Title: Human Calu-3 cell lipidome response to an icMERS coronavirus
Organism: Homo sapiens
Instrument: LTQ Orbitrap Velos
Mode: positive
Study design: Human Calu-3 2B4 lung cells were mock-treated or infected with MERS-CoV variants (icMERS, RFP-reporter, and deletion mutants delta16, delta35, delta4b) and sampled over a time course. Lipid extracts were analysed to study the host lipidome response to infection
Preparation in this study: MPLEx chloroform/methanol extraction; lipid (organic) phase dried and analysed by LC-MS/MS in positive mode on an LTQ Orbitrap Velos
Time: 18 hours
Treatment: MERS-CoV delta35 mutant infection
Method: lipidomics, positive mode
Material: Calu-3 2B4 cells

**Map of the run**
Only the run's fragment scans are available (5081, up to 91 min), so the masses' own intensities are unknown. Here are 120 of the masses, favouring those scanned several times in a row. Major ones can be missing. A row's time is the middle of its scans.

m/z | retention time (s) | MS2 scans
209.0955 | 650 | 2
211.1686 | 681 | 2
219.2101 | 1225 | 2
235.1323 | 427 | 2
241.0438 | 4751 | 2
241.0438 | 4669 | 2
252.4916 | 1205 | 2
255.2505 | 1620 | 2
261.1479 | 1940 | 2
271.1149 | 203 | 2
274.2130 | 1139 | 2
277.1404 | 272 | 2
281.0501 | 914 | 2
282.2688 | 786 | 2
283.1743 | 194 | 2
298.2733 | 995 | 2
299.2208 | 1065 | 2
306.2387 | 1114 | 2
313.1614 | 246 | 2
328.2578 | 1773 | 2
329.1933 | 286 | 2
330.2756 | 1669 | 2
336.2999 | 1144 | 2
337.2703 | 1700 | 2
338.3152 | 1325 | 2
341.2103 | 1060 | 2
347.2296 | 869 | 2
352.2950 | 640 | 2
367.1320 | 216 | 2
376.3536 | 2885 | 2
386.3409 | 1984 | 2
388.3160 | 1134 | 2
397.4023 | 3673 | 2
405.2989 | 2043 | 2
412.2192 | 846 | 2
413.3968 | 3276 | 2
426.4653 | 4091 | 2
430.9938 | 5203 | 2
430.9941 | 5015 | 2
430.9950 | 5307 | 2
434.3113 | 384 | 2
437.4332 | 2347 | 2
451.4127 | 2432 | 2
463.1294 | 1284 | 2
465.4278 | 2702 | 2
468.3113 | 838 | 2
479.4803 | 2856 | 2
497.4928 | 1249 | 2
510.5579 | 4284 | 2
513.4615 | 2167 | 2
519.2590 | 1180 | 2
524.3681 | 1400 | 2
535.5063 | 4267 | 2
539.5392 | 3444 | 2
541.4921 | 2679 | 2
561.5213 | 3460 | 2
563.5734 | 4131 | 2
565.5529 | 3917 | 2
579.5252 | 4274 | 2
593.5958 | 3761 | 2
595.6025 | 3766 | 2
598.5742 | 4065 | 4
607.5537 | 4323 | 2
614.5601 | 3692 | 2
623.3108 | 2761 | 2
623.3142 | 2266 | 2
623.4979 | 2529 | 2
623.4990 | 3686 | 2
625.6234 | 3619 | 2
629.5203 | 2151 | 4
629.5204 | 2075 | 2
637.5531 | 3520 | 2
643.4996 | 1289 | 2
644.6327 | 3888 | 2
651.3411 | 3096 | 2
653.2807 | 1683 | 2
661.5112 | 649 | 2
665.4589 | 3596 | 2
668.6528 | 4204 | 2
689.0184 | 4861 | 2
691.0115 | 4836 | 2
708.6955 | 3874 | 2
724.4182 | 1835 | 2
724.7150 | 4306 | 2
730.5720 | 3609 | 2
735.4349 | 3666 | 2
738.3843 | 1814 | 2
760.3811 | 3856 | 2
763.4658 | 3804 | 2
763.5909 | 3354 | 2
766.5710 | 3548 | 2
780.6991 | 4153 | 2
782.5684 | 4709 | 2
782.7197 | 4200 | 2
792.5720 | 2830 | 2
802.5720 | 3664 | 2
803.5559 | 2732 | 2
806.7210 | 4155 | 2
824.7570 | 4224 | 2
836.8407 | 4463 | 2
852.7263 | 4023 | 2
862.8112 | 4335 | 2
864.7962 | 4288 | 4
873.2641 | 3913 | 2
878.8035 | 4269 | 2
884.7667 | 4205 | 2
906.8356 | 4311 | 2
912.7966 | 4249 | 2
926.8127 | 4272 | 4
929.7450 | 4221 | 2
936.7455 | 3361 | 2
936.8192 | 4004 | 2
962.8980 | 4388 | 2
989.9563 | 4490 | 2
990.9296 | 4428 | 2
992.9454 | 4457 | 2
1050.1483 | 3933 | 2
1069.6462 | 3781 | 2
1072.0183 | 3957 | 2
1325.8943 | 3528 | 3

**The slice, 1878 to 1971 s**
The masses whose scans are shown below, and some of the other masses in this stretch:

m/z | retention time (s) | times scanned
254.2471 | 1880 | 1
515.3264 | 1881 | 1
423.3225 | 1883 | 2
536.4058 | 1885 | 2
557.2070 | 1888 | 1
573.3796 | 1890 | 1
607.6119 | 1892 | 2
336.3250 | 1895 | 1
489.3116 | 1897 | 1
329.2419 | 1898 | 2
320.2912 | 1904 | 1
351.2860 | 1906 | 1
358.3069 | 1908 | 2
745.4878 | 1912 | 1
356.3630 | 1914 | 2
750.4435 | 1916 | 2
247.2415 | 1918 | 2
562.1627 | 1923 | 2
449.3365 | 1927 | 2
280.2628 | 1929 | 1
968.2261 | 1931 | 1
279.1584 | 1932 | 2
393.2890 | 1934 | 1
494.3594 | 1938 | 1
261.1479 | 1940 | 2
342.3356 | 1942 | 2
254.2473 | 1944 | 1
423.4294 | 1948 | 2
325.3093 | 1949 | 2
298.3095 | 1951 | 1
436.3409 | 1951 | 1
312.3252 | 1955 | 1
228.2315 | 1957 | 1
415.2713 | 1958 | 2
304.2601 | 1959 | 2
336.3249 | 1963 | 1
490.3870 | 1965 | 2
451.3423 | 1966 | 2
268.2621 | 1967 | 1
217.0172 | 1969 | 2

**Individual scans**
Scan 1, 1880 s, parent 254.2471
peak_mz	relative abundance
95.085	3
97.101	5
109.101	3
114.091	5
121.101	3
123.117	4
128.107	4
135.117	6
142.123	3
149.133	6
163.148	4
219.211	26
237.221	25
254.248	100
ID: C16H32NO+; most likely C16H31NO as [M+H]+. No structure assigned. Likely class: Fatty Acyls.
Assigned peaks:
95.085 = C7H11+ loss of C9H21NO
97.101 = C7H13+ loss of C9H19NO
109.101 = C8H13+ loss of C8H19NO
114.091 = C6H12NO+ loss of C10H20
121.101 = C9H13+
123.117 = C9H15+ loss of C7H17NO
128.107 = C7H14NO+ loss of C9H18
135.117 = C10H15+
142.123 = C8H16NO+ loss of C8H16
219.211 = C16H27+ loss of H2O + NH3
237.221 = C16H29O+ loss of NH3
254.248 = C16H32NO+ (precursor)

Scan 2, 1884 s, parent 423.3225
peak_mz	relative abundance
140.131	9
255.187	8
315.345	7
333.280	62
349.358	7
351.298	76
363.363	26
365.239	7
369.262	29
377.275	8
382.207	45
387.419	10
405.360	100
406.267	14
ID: Tentative composition C27H44NaO2+. Another ion of the same compound would help confirm this. Some main peaks are unassigned, so the spectrum may be mixed.

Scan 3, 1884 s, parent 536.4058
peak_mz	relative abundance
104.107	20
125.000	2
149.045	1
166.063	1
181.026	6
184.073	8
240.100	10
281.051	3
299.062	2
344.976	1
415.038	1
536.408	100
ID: C28H59NO6P+; most likely C28H58NO6P as [M+H]+. No structure assigned. Likely class: Glycerophospholipids.
Assigned peaks:
104.107 = C5H14NO+
125.000 = C2H6O4P+
181.026 = C5H10O5P+
184.073 = C5H15NO4P+
240.100 = C8H19NO5P+
536.408 = C28H59NO6P+ (precursor)

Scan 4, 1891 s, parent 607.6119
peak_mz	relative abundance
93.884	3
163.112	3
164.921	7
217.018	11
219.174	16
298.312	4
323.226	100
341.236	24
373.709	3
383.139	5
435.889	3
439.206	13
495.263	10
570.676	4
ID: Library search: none. Ranked ion formulas (unconfirmed): C39H79N2O2+ 0.25.

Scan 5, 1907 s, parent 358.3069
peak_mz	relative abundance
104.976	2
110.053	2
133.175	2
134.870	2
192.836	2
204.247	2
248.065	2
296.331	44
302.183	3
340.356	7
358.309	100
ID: Composition C22H41NNaO+; not identified further. Another ion of the same compound would help confirm this.

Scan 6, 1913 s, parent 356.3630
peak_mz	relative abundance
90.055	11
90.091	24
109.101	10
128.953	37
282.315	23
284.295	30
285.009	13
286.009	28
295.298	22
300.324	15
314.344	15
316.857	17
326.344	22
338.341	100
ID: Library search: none. Formula: undetermined. Low-mass fragments fit 109.101 C8H13+, 90.091 C4H12NO+, 90.055 C3H8NO2+.

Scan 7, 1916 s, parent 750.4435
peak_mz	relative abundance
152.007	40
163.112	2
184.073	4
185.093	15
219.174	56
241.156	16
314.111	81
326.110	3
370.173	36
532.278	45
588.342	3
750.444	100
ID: C44H61N3NaO6+; most likely C44H61N3O6 as [M+Na]+. No structure assigned.
Ranked candidates for C44H61N3O6 [M+Na]+:
CC(C)(C)c1cc(Cn2c(=O)n(Cc3cc(C(C)(C)C)c(O)c(C(C)(C)C)c3)c(=O)n(Cc3cc(C(C)(C)C)c(O)c(C(C)(C)C)c3)c2=O)ccc1O, p=0.24
CCCCc1cc(O)ccc1Cn1c(=O)n(Cc2cc(CCCC)c(O)c(CCCC)c2)c(=O)n(Cc2cc(CCCC)c(O)c(CCCC)c2)c1=O, p=0.03
none of these, p=0.73
Assigned peaks:
152.007 = C3H3N3NaO3+
185.093 = C11H14NaO+
219.174 = C15H23O+
241.156 = C15H22NaO+
314.111 = C14H17N3NaO4+
370.173 = C18H25N3NaO4+
532.278 = C29H39N3NaO5+
750.444 = C44H61N3NaO6+ (precursor)

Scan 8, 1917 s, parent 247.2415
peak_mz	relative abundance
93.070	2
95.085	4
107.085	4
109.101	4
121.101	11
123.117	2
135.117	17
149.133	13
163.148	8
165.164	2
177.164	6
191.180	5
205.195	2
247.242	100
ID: Composition C18H31+; not identified further.
Assigned peaks:
93.070 = C7H9+ loss of C11H22
95.085 = C7H11+ loss of C11H20
107.085 = C8H11+ loss of C10H20
109.101 = C8H13+ loss of C10H18
121.101 = C9H13+ loss of C9H18
123.117 = C9H15+ loss of C9H16
135.117 = C10H15+ loss of C8H16
149.133 = C11H17+ loss of C7H14
163.148 = C12H19+ loss of C6H12
165.164 = C12H21+ loss of C6H10
177.164 = C13H21+ loss of C5H10
191.180 = C14H23+ loss of C4H8
205.195 = C15H25+ loss of C3H6
247.242 = C18H31+ (precursor)

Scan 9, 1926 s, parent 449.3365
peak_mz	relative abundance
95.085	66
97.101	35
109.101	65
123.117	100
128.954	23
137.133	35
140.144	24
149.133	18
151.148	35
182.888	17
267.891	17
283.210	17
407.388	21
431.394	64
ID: Tentative composition C26H45N2O4+. This scan alone may not settle the call.
Assigned peaks:
95.085 = C7H11+
97.101 = C7H13+
109.101 = C8H13+
123.117 = C9H15+
137.133 = C10H17+
140.144 = C9H18N+
149.133 = C11H17+
151.148 = C11H19+

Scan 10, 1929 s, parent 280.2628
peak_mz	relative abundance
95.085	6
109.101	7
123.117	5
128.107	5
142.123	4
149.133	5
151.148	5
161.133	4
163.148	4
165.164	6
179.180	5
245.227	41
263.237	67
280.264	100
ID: Composition C18H34NO+; not identified further. Likely class: Fatty Acyls.
Assigned peaks:
95.085 = C7H11+ loss of C11H23NO
109.101 = C8H13+ loss of C10H21NO
123.117 = C9H15+ loss of C9H19NO
128.107 = C7H14NO+ loss of C11H20
142.123 = C8H16NO+ loss of C10H18
149.133 = C11H17+ loss of C7H17NO
151.148 = C11H19+ loss of C7H15NO
163.148 = C12H19+ loss of C6H15NO
165.164 = C12H21+ loss of C6H13NO
179.180 = C13H23+ loss of C5H11NO
245.227 = C18H29+ loss of H2O + NH3
263.237 = C18H31O+ loss of NH3
280.264 = C18H34NO+ (precursor)

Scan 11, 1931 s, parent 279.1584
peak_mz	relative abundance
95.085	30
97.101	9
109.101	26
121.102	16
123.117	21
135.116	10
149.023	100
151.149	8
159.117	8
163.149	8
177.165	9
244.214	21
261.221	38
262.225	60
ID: C16H23O4+; most likely C16H22O4 as [M+H]+. No structure assigned. Likely class: Benzene and substituted derivatives. This scan alone may not settle the call.
Ranked candidates for C16H22O4 [M+H]+:
Dibutyl phthalate, CCCCOC(=O)c1ccccc1C(=O)OCCCC, p=0.27
Octyl hydrogen phthalate, CCCCCCCCOC(=O)c1ccccc1C(=O)O, p=0.03
Diisobutyl phthalate, CC(C)COC(=O)c1ccccc1C(=O)OCC(C)C, p=0.03
none of these, p=0.67
Assigned peaks:
95.085 = C7H11+ loss of C9H12O4
97.101 = C7H13+ loss of C9H10O4
109.101 = C8H13+ loss of C8H10O4
121.102 = C9H13+ loss of C7H10O4
123.117 = C9H15+ loss of C7H8O4
135.116 = C10H15+ loss of C6H8O4
149.023 = C8H5O3+ loss of C8H18O
151.149 = C11H19+ loss of C5H4O4
159.117 = C12H15+ loss of C4H8O4
163.149 = C12H19+ loss of C4H4O4
177.165 = C13H21+ loss of C3H2O4

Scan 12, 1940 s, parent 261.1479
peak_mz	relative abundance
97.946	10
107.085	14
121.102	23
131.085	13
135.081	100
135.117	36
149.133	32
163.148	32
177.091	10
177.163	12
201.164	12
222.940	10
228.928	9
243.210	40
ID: Tentative composition C16H21O3+.
Assigned peaks:
107.085 = C8H11+ loss of C8H10O3
121.102 = C9H13+ loss of C7H8O3
131.085 = C10H11+ loss of C6H10O3
135.081 = C9H11O+ loss of C7H10O2
135.117 = C10H15+ loss of C6H6O3
149.133 = C11H17+ loss of C5H4O3
163.148 = C12H19+ loss of C4H2O3
177.091 = C11H13O2+ loss of C5H8O
177.163 = C13H21+ loss of C3O3

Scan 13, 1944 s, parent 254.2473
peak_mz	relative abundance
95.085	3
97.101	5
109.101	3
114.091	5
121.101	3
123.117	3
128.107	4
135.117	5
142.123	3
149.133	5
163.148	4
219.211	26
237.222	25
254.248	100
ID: C16H32NO+; most likely C16H31NO as [M+H]+. No structure assigned. Likely class: Fatty Acyls.
Assigned peaks:
95.085 = C7H11+ loss of C9H21NO
97.101 = C7H13+ loss of C9H19NO
109.101 = C8H13+ loss of C8H19NO
114.091 = C6H12NO+ loss of C10H20
121.101 = C9H13+
123.117 = C9H15+ loss of C7H17NO
128.107 = C7H14NO+ loss of C9H18
135.117 = C10H15+
142.123 = C8H16NO+ loss of C8H16
219.211 = C16H27+ loss of H2O + NH3
237.222 = C16H29O+ loss of NH3
254.248 = C16H32NO+ (precursor)

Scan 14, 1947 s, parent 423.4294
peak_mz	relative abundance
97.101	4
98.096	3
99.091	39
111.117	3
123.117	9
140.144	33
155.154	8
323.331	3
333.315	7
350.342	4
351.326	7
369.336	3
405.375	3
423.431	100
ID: [M+H]+ of C27H54N2O; a weak lead is N-(2,2,6,6-tetramethylpiperidin-4-yl)octadecanamide, CCCCCCCCCCCCCCCCCC(=O)NC1CC(C)(C)NC(C)(C)C1 or something close to it.
Assigned peaks:
97.101 = C7H13+
98.096 = C6H12N+
99.091 = C5H11N2+
111.117 = C8H15+
123.117 = C9H15+
140.144 = C9H18N+
155.154 = C9H19N2+
323.331 = C22H43O+ loss of C5H12N2
350.342 = C23H44NO+ loss of C4H11N
423.431 = C27H55N2O+ (precursor)

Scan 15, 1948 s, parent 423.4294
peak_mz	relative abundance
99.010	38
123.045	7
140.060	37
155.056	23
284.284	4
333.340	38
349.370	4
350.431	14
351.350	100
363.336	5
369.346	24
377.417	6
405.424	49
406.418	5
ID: Tentative composition C27H55N2O+.

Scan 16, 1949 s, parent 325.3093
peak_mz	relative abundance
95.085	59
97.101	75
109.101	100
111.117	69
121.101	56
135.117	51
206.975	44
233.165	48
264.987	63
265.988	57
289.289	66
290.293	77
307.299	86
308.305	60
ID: Composition C21H41O2+; not identified further.
Assigned peaks:
95.085 = C7H11+
97.101 = C7H13+
109.101 = C8H13+
111.117 = C8H15+
121.101 = C9H13+
135.117 = C10H15+
289.289 = C21H37+ loss of 2 H2O
307.299 = C21H39O+ loss of H2O

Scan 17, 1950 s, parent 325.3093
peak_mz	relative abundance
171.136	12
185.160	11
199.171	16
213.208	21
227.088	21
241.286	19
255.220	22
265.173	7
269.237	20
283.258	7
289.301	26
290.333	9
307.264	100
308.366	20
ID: Composition C21H41O2+; not identified further. This scan alone may not settle the call. Some main peaks are unassigned, so the spectrum may be mixed.

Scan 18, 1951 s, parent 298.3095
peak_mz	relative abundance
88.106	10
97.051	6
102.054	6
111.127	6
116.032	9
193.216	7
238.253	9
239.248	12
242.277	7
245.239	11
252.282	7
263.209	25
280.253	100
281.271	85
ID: Tentative composition C19H40NO+.

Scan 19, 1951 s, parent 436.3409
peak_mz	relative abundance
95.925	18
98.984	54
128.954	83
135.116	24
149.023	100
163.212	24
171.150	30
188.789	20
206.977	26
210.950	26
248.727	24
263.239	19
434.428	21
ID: Composition C26H46NO4+; not identified further.

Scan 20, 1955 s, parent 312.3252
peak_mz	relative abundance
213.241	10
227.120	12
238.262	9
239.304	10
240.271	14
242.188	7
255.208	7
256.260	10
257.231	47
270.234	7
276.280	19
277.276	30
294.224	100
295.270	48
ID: Tentative composition C20H42NO+.

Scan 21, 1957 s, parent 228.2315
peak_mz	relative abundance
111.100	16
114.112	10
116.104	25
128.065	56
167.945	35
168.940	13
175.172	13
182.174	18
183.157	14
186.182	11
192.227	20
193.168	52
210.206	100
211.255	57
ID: Tentative composition C14H30NO+. This spectrum alone may not be enough to confirm it. Some main peaks are unassigned, so the spectrum may be mixed.

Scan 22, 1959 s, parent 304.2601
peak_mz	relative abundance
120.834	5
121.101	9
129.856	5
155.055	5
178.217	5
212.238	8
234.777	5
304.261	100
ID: Composition C18H35NNaO+; not identified further. Another ion of the same compound would help confirm this.

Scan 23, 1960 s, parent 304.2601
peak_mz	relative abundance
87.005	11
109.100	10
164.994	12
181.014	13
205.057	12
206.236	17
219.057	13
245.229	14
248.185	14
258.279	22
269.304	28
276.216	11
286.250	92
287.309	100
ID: Tentative composition C18H35NNaO+. Another ion of the same compound would help confirm this. Some main peaks are unassigned, so the spectrum may be mixed.

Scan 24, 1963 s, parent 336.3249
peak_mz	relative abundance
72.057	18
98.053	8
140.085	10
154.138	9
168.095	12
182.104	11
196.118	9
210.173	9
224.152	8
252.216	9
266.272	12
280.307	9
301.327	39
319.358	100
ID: Tentative composition C22H42NO+. This scan alone may not settle the call.

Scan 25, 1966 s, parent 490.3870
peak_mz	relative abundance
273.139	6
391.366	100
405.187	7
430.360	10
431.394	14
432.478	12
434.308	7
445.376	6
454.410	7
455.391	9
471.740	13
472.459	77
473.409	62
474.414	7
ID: Tentative composition C30H52NO4+.

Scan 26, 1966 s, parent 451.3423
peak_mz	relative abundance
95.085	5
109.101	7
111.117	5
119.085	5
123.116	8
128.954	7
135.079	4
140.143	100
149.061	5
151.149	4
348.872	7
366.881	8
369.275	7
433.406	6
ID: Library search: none. Ranked ion formulas (unconfirmed): C28H43N4O+ 0.19. Low-mass fragments fit 140.143 C9H18N+, 123.116 C9H15+, 109.101 C8H13+.

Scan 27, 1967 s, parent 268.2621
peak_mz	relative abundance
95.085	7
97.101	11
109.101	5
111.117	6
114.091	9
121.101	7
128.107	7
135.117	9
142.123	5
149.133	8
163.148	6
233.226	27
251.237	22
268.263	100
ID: Tentatively the lipid FA 17:1 amide (C17H33NO, [M+H]+).
Assigned peaks:
95.085 = C7H11+ loss of C10H23NO
97.101 = C7H13+ loss of C10H21NO
109.101 = C8H13+ loss of C9H21NO
111.117 = C8H15+ loss of C9H19NO
114.091 = C6H12NO+ loss of C11H22
121.101 = C9H13+
128.107 = C7H14NO+ loss of C10H20
135.117 = C10H15+
142.123 = C8H16NO+ loss of C9H18
233.226 = C17H29+ loss of H2O + NH3
251.237 = C17H31O+ loss of NH3
268.263 = C17H34NO+ (precursor)

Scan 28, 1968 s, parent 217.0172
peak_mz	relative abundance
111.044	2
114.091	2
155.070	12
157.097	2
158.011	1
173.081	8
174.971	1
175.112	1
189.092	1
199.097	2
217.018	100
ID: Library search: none. Formula: undetermined. Low-mass fragments fit 111.044 C6H7O2+.

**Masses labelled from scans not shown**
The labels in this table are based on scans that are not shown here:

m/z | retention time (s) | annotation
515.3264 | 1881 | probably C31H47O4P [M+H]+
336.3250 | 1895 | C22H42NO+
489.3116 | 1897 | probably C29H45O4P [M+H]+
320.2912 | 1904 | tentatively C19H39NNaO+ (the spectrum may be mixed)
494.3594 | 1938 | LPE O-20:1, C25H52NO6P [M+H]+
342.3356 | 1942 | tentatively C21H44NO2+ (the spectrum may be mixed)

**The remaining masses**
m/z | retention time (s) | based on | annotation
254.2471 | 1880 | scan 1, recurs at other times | probably C16H31NO [M+H]+ (perhaps background, or a peak's tail)
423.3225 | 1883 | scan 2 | tentatively C27H44NaO2+ (the spectrum may be mixed)
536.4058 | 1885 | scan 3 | probably C28H58NO6P [M+H]+
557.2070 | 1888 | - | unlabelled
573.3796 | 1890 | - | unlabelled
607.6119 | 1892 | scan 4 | unlabelled
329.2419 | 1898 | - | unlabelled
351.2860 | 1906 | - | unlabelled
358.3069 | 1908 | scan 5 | probably C22H41NNaO+
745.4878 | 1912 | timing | probably [M+NH4]+ of the molecule that gives 750.4435 (C44H61N3O6)
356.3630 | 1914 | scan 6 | unlabelled
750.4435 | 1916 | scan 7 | probably C44H61N3O6 [M+Na]+
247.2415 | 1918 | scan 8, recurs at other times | C18H31+ (perhaps background, or a peak's tail)
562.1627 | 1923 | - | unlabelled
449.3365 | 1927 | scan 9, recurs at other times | tentatively C26H45N2O4+ (perhaps background, or a peak's tail)
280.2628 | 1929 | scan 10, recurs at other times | C18H34NO+ (perhaps background, or a peak's tail)
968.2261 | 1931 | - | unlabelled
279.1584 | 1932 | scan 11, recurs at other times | probably C16H22O4 [M+H]+ (perhaps background, or a peak's tail)
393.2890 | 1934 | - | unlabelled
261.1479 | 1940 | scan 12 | tentatively C16H21O3+
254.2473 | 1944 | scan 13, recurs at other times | probably C16H31NO [M+H]+ (perhaps background, or a peak's tail)
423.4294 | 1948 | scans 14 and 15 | tentatively N-(2,2,6,6-tetramethylpiperidin-4-yl)octadecanamide or an isomer, C27H54N2O [M+H]+, usually a lab contaminant
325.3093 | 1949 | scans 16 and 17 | C21H41O2+
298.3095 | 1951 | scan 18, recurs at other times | tentatively C19H40NO+ (perhaps background, or a peak's tail)
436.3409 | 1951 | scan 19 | probably C26H46NO4+
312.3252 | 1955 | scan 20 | tentatively C20H42NO+
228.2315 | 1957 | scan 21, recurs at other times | tentatively C14H30NO+ (the spectrum may be mixed) (perhaps background, or a peak's tail)
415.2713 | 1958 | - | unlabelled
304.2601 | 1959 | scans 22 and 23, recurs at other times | probably C18H35NNaO+ (perhaps background, or a peak's tail)
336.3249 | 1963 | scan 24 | tentatively C22H42NO+
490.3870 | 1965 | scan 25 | tentatively C30H52NO4+
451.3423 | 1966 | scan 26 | unlabelled
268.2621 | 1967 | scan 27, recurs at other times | tentatively FA 17:1 amide, C17H33NO [M+H]+, usually a lab contaminant (perhaps background, or a peak's tail)
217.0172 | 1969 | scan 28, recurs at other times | unlabelled (perhaps background, or a peak's tail)

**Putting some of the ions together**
- At 1916 s, 2 masses probably come from one molecule, C44H61N3O6: 750.4435 [M+Na]+ and 745.4878 [M+NH4]+.